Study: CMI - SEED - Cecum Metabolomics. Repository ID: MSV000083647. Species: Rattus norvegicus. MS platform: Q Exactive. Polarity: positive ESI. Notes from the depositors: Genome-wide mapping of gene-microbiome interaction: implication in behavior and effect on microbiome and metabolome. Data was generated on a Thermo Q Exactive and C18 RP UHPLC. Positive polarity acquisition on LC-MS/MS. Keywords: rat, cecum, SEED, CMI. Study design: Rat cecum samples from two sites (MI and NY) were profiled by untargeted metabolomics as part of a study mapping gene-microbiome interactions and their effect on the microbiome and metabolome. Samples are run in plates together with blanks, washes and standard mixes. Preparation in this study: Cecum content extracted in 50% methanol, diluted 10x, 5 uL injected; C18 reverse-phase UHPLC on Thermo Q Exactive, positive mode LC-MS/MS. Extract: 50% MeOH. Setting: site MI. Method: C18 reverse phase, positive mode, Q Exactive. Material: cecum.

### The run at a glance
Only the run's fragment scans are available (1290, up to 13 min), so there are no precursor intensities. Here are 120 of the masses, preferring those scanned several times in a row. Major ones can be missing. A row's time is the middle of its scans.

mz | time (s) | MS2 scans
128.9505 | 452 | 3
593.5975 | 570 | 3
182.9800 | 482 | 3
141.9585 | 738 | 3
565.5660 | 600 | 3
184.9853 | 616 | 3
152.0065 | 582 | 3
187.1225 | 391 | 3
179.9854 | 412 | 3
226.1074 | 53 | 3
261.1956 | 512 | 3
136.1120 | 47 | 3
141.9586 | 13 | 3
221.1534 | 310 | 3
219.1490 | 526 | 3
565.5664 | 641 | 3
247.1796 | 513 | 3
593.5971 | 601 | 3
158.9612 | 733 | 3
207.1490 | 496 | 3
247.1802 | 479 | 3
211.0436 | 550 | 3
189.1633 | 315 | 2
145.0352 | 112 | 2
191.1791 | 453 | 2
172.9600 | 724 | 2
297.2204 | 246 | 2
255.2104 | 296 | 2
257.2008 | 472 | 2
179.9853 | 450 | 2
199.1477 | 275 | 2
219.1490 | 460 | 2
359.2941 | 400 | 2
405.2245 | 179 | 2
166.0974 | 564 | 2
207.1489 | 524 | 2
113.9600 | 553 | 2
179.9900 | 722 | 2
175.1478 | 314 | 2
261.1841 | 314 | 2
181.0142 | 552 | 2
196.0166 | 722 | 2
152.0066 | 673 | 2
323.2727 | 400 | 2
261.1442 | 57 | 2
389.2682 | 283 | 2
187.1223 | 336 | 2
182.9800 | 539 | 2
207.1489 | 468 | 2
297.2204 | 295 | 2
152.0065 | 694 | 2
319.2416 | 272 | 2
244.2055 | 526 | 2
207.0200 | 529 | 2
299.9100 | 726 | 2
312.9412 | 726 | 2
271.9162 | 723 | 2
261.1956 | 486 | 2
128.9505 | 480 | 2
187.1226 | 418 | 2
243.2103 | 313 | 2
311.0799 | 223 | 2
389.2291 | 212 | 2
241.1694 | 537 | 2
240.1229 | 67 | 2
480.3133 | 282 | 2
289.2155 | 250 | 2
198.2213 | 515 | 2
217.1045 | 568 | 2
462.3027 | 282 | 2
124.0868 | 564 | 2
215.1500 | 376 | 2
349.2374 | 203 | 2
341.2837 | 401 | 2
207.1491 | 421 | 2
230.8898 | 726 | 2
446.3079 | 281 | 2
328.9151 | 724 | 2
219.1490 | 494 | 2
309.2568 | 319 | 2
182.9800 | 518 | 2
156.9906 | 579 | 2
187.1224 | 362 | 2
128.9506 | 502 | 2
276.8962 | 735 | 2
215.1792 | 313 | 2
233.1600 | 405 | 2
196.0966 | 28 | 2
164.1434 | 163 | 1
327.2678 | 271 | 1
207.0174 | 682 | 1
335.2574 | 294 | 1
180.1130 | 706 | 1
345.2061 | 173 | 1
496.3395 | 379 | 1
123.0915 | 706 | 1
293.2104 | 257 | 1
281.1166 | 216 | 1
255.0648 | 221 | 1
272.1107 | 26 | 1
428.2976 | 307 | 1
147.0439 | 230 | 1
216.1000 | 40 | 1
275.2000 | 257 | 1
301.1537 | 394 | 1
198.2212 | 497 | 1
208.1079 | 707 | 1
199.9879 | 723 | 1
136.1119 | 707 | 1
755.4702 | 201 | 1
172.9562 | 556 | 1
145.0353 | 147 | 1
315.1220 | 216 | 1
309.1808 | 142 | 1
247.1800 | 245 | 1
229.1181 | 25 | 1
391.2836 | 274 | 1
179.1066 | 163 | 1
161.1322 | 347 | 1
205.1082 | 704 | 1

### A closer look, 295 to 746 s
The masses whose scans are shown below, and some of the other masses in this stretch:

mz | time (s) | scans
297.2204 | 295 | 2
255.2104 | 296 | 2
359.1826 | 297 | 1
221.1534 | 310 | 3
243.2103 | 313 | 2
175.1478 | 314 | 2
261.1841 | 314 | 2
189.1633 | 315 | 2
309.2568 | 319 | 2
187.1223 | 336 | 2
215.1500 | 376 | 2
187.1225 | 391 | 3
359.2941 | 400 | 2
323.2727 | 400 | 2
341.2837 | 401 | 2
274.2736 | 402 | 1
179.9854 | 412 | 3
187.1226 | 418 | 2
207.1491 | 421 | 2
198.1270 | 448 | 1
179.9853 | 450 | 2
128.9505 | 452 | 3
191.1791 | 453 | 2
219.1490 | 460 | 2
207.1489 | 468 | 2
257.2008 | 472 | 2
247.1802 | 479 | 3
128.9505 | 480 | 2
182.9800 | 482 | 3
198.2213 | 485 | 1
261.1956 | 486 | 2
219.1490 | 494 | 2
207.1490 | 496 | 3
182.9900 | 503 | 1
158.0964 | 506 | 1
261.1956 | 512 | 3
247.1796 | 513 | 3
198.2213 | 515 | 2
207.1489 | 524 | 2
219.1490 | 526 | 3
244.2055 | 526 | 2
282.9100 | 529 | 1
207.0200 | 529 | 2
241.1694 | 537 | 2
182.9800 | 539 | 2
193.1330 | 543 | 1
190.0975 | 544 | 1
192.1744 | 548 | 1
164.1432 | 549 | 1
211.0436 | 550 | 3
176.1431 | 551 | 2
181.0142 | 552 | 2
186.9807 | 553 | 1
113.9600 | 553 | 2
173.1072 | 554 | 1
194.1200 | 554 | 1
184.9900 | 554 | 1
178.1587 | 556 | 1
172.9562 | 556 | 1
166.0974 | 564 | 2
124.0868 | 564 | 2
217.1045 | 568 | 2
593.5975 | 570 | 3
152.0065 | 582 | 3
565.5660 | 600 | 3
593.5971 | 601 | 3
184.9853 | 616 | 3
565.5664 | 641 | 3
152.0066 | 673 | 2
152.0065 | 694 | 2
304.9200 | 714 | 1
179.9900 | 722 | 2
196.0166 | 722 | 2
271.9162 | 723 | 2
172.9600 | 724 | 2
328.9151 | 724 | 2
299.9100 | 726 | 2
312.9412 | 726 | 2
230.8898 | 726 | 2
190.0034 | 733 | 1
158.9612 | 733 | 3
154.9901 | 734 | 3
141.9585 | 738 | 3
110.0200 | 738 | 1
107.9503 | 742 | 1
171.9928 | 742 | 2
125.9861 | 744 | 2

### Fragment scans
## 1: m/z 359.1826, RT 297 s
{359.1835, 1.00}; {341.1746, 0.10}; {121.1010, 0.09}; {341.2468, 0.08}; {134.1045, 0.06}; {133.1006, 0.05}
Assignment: Tentative composition C19H28NaO5+. This scan alone may not settle the call.

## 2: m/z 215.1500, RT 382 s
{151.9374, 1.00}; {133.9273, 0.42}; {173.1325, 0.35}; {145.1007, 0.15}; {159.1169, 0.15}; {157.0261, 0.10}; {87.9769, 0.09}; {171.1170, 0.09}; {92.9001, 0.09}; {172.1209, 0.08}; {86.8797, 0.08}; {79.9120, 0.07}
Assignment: Reads as inorganic or metal-containing ion. This scan alone may not settle the call.

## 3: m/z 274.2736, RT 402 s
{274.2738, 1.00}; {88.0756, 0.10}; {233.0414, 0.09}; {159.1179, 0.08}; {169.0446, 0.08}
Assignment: The ion is C16H36NO2+.

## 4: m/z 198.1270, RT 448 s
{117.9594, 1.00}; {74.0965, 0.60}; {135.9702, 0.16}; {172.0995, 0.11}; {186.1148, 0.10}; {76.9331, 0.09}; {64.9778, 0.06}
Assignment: The ion is C14H16N+. This scan alone may not settle the call. Some main peaks are unassigned, so the spectrum may be mixed.

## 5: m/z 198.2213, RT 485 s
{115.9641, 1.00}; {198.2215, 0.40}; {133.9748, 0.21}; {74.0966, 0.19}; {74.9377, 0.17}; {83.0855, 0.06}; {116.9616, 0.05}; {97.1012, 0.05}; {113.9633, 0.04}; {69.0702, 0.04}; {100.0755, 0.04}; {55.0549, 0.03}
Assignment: C13H28N+; most likely C13H27N as [M+H]+. No structure assigned. Some main peaks are unassigned, so the spectrum may be mixed.

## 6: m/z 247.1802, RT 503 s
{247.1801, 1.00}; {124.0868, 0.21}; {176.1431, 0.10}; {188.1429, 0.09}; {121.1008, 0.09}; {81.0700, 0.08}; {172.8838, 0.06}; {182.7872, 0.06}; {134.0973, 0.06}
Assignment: Tentative composition C15H23N2O+.
Peak assignments:
- 247.1801 precursor
- 188.1429 C13H18N+ (loss of C2H5NO)
- 176.1431 C12H18N+ (loss of C3H5NO)
- 134.0973 C9H12N+
- 121.1008 C9H13+
- 81.0700 C6H9+
Candidates for C15H22N2O [M+H]+, with the chance of each:
- 0.14 CC(=O)NCCCCNCC=Cc1ccccc1
- 0.86 not listed

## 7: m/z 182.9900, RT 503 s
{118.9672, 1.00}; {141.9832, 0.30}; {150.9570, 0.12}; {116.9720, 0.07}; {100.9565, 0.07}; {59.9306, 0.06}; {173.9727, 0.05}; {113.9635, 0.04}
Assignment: Reads as inorganic or metal-containing ion.

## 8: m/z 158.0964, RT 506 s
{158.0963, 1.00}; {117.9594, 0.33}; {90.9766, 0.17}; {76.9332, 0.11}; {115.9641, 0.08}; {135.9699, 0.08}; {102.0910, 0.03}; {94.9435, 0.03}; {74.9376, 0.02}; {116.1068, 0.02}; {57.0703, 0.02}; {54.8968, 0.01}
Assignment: Reads as inorganic or metal-containing ion.

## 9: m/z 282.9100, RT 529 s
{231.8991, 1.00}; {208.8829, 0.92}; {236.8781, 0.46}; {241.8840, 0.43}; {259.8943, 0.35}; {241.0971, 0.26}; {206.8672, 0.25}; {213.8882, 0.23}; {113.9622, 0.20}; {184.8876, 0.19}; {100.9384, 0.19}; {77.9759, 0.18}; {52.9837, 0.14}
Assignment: Reads as inorganic or metal-containing ion.

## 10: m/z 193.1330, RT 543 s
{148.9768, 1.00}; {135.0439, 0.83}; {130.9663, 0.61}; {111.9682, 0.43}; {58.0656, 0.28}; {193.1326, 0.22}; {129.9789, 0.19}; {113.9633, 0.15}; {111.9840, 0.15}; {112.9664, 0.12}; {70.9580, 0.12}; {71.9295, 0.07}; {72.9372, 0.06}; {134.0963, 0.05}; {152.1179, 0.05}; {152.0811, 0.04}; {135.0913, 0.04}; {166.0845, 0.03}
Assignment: Tentative composition C11H17N2O+. This scan alone may not settle the call. Some main peaks are unassigned, so the spectrum may be mixed.

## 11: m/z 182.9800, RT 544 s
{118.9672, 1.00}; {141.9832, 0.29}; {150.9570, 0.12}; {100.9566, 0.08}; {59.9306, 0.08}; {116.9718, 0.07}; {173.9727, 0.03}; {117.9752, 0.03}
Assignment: Reads as inorganic or metal-containing ion.

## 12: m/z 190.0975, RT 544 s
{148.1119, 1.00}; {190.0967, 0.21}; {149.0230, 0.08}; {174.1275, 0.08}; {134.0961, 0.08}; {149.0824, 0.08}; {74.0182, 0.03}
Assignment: Tentative composition C10H12N3O+. This scan alone may not settle the call.

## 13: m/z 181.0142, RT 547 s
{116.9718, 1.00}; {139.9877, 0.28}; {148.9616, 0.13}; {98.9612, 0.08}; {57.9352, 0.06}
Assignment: Reads as inorganic or metal-containing ion.

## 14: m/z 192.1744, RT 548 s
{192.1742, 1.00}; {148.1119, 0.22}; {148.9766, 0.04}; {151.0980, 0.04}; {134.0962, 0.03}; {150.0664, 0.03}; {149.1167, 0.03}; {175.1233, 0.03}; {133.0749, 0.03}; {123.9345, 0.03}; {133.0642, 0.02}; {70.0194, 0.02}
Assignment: The ion is C13H22N+. This scan alone may not settle the call.
Peak assignments:
- 192.1742 precursor
- 148.1119 C10H14N+ (loss of C3H8)
- 134.0962 C9H12N+ (loss of C4H10)

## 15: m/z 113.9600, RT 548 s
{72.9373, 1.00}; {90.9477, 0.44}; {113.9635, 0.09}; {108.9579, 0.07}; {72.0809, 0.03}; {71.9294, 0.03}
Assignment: Reads as inorganic or metal-containing ion.

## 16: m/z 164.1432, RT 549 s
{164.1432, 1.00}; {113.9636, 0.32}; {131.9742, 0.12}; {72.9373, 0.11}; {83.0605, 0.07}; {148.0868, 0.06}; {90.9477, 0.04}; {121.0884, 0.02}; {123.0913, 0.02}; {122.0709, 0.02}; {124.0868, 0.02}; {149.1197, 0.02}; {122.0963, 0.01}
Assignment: Reads as inorganic or metal-containing ion. This scan alone may not settle the call.

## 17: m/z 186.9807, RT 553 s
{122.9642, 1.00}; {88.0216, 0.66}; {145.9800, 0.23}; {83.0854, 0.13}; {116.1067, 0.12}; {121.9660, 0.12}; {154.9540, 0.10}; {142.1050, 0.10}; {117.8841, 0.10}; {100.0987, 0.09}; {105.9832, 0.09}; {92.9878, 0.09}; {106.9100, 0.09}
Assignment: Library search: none. No confident formula. Neutral losses: CH4O to 154.9540, CH2O2 + H2O to 122.9642.

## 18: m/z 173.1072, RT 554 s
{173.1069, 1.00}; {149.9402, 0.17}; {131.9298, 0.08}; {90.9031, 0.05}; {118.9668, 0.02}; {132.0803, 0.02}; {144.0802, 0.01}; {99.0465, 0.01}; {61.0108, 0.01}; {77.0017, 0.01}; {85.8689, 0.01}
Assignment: Reads as inorganic or metal-containing ion.

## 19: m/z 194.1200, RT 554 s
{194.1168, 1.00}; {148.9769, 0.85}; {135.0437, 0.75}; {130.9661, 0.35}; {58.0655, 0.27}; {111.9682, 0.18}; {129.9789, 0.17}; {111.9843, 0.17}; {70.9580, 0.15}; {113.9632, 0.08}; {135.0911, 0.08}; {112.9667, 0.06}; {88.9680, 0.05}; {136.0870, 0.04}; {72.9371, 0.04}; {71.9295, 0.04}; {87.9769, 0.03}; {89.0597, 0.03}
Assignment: C11H16NO2+; most likely C11H15NO2 as [M+H]+. No structure assigned.

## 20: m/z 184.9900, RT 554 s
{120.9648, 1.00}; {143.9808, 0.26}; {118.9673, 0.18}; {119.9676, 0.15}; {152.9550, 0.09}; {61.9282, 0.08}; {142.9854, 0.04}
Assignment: Reads as inorganic or metal-containing ion.

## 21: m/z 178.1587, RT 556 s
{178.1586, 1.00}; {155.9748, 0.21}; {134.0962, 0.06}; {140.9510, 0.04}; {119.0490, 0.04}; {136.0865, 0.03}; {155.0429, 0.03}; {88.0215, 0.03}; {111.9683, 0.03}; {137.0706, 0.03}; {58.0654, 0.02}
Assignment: The ion is C12H20N+. This scan alone may not settle the call.

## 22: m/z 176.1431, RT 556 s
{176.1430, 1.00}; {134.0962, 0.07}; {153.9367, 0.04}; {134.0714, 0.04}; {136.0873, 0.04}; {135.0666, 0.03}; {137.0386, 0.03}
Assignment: Tentative composition C12H18N+.

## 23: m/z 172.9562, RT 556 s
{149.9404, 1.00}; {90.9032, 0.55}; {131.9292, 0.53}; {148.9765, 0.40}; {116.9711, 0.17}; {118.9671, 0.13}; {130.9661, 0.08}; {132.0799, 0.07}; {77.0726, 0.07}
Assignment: Reads as inorganic or metal-containing ion.

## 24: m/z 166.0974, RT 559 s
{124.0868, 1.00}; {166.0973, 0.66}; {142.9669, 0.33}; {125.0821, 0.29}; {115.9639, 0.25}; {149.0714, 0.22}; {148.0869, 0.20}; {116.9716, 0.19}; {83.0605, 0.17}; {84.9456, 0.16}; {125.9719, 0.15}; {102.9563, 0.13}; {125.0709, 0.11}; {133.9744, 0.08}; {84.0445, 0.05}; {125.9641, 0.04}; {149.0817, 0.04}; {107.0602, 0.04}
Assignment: C8H12N3O+; most likely C8H11N3O as [M+H]+. No structure assigned.
Peak assignments:
- 166.0973 precursor
- 149.0714 C8H9N2O+ (loss of NH3)
- 148.0869 C8H10N3+ (loss of H2O)
- 125.0709 C6H9N2O+ (loss of C2H3N)
- 124.0868 C6H10N3+ (loss of C2H2O)
- 84.0445 C4H6NO+ (loss of C4H6N2)
- 83.0605 C4H7N2+ (loss of C4H5NO)

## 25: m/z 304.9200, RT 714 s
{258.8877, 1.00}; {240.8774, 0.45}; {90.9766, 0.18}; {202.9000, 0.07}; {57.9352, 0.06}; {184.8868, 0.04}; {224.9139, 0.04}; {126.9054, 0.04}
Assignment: Reads as inorganic or metal-containing ion.

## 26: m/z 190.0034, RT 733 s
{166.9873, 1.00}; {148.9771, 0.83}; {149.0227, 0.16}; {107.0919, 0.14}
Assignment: Reads as inorganic or metal-containing ion. This scan alone may not settle the call.

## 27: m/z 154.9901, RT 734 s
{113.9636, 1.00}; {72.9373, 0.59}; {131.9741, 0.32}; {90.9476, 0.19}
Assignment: Reads as inorganic or metal-containing ion.

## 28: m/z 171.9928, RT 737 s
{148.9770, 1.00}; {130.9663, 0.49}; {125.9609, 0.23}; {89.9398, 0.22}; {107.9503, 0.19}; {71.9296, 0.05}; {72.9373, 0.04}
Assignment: Reads as inorganic or metal-containing ion.

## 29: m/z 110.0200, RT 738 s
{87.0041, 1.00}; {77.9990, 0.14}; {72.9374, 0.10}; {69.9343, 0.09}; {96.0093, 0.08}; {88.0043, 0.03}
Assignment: Reads as inorganic or metal-containing ion. This scan alone may not settle the call.

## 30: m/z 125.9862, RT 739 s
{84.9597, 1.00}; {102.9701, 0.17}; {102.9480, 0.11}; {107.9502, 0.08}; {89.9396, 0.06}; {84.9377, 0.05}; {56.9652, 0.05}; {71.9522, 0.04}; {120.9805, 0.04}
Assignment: Reads as inorganic or metal-containing ion.

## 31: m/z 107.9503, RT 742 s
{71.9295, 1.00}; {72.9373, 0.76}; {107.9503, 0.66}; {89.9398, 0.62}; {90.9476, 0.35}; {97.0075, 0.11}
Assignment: Reads as inorganic or metal-containing ion.

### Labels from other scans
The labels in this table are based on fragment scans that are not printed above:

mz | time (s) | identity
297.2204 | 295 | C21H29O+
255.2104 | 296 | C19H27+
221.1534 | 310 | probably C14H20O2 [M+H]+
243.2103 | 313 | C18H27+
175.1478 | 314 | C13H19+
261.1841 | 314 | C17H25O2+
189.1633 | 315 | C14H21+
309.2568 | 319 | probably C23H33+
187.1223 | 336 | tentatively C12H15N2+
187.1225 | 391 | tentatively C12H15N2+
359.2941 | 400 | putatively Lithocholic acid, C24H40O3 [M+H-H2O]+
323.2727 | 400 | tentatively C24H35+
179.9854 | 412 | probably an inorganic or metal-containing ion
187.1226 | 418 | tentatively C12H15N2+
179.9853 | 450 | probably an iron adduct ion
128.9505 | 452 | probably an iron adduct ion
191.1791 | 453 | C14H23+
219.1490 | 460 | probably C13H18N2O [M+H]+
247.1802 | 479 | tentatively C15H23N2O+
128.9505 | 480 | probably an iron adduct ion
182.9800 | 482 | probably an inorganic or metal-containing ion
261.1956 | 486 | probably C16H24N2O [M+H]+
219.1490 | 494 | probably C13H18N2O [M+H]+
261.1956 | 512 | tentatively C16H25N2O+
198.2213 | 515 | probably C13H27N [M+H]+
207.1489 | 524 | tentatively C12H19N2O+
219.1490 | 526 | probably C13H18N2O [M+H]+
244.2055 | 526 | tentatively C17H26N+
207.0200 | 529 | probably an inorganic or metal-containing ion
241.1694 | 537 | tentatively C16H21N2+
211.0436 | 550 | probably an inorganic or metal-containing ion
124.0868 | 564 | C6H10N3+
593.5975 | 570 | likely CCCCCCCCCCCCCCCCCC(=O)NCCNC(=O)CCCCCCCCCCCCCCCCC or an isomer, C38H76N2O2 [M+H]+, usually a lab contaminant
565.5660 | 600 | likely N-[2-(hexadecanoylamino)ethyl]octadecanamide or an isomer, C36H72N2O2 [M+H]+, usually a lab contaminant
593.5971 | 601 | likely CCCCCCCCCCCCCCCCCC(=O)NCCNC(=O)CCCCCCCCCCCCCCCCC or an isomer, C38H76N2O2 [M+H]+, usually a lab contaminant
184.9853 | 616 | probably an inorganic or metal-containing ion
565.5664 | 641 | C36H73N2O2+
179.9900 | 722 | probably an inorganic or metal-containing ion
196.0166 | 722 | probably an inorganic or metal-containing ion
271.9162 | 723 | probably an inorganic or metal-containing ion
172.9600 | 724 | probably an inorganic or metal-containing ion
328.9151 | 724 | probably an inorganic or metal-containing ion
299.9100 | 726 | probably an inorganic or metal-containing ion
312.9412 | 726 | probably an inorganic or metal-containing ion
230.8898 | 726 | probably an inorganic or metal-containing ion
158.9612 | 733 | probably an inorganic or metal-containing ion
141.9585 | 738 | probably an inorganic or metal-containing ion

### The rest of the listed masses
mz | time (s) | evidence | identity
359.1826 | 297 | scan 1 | tentatively C19H28NaO5+
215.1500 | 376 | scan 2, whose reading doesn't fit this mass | unknown
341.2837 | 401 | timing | probably [M+H-2H2O]+ of the molecule that gives 359.2941 (putatively Lithocholic acid)
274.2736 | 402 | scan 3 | probably C16H36NO2+
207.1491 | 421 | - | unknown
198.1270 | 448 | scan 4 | probably C14H16N+ (the spectrum may be mixed)
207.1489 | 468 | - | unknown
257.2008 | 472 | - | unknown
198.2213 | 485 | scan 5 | probably C13H27N [M+H]+ (the spectrum may be mixed)
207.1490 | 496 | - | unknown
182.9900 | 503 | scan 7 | probably an inorganic or metal-containing ion
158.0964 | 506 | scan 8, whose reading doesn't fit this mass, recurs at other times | unknown (perhaps background, or a peak's tail)
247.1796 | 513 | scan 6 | tentatively C15H23N2O+
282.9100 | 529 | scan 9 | probably an inorganic or metal-containing ion
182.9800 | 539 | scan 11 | probably an inorganic or metal-containing ion
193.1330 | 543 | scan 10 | tentatively C11H17N2O+ (the spectrum may be mixed)
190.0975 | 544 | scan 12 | tentatively C10H12N3O+
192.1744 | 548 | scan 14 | probably C13H22N+
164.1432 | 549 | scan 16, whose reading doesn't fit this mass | unknown
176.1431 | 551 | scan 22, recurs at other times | tentatively C12H18N+ (perhaps background, or a peak's tail)
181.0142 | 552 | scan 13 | probably an inorganic or metal-containing ion
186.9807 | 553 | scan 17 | unknown
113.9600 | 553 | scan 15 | probably an inorganic or metal-containing ion
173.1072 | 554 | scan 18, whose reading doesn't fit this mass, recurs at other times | unknown (perhaps background, or a peak's tail)
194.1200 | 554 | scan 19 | probably C11H15NO2 [M+H]+
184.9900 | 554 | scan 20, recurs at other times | probably an inorganic or metal-containing ion (perhaps background, or a peak's tail)
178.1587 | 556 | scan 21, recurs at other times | probably C12H20N+ (perhaps background, or a peak's tail)
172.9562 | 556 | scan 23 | probably an inorganic or metal-containing ion
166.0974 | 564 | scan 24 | probably C8H11N3O [M+H]+
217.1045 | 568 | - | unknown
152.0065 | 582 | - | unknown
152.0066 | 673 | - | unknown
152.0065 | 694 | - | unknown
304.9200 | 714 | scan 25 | probably an inorganic or metal-containing ion
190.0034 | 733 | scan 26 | probably an inorganic or metal-containing ion
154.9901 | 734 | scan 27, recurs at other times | probably an inorganic or metal-containing ion (perhaps background, or a peak's tail)
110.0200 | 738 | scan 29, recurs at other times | probably an inorganic or metal-containing ion (perhaps background, or a peak's tail)
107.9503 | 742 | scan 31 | probably an inorganic or metal-containing ion
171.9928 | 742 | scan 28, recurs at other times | probably an inorganic or metal-containing ion (perhaps background, or a peak's tail)
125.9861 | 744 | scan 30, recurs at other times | probably an inorganic or metal-containing ion (perhaps background, or a peak's tail)

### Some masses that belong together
- At 400 s, 2 masses probably come from one molecule, putatively Lithocholic acid (C24H40O3): 359.2941 [M+H-H2O]+ and 341.2837 [M+H-2H2O]+.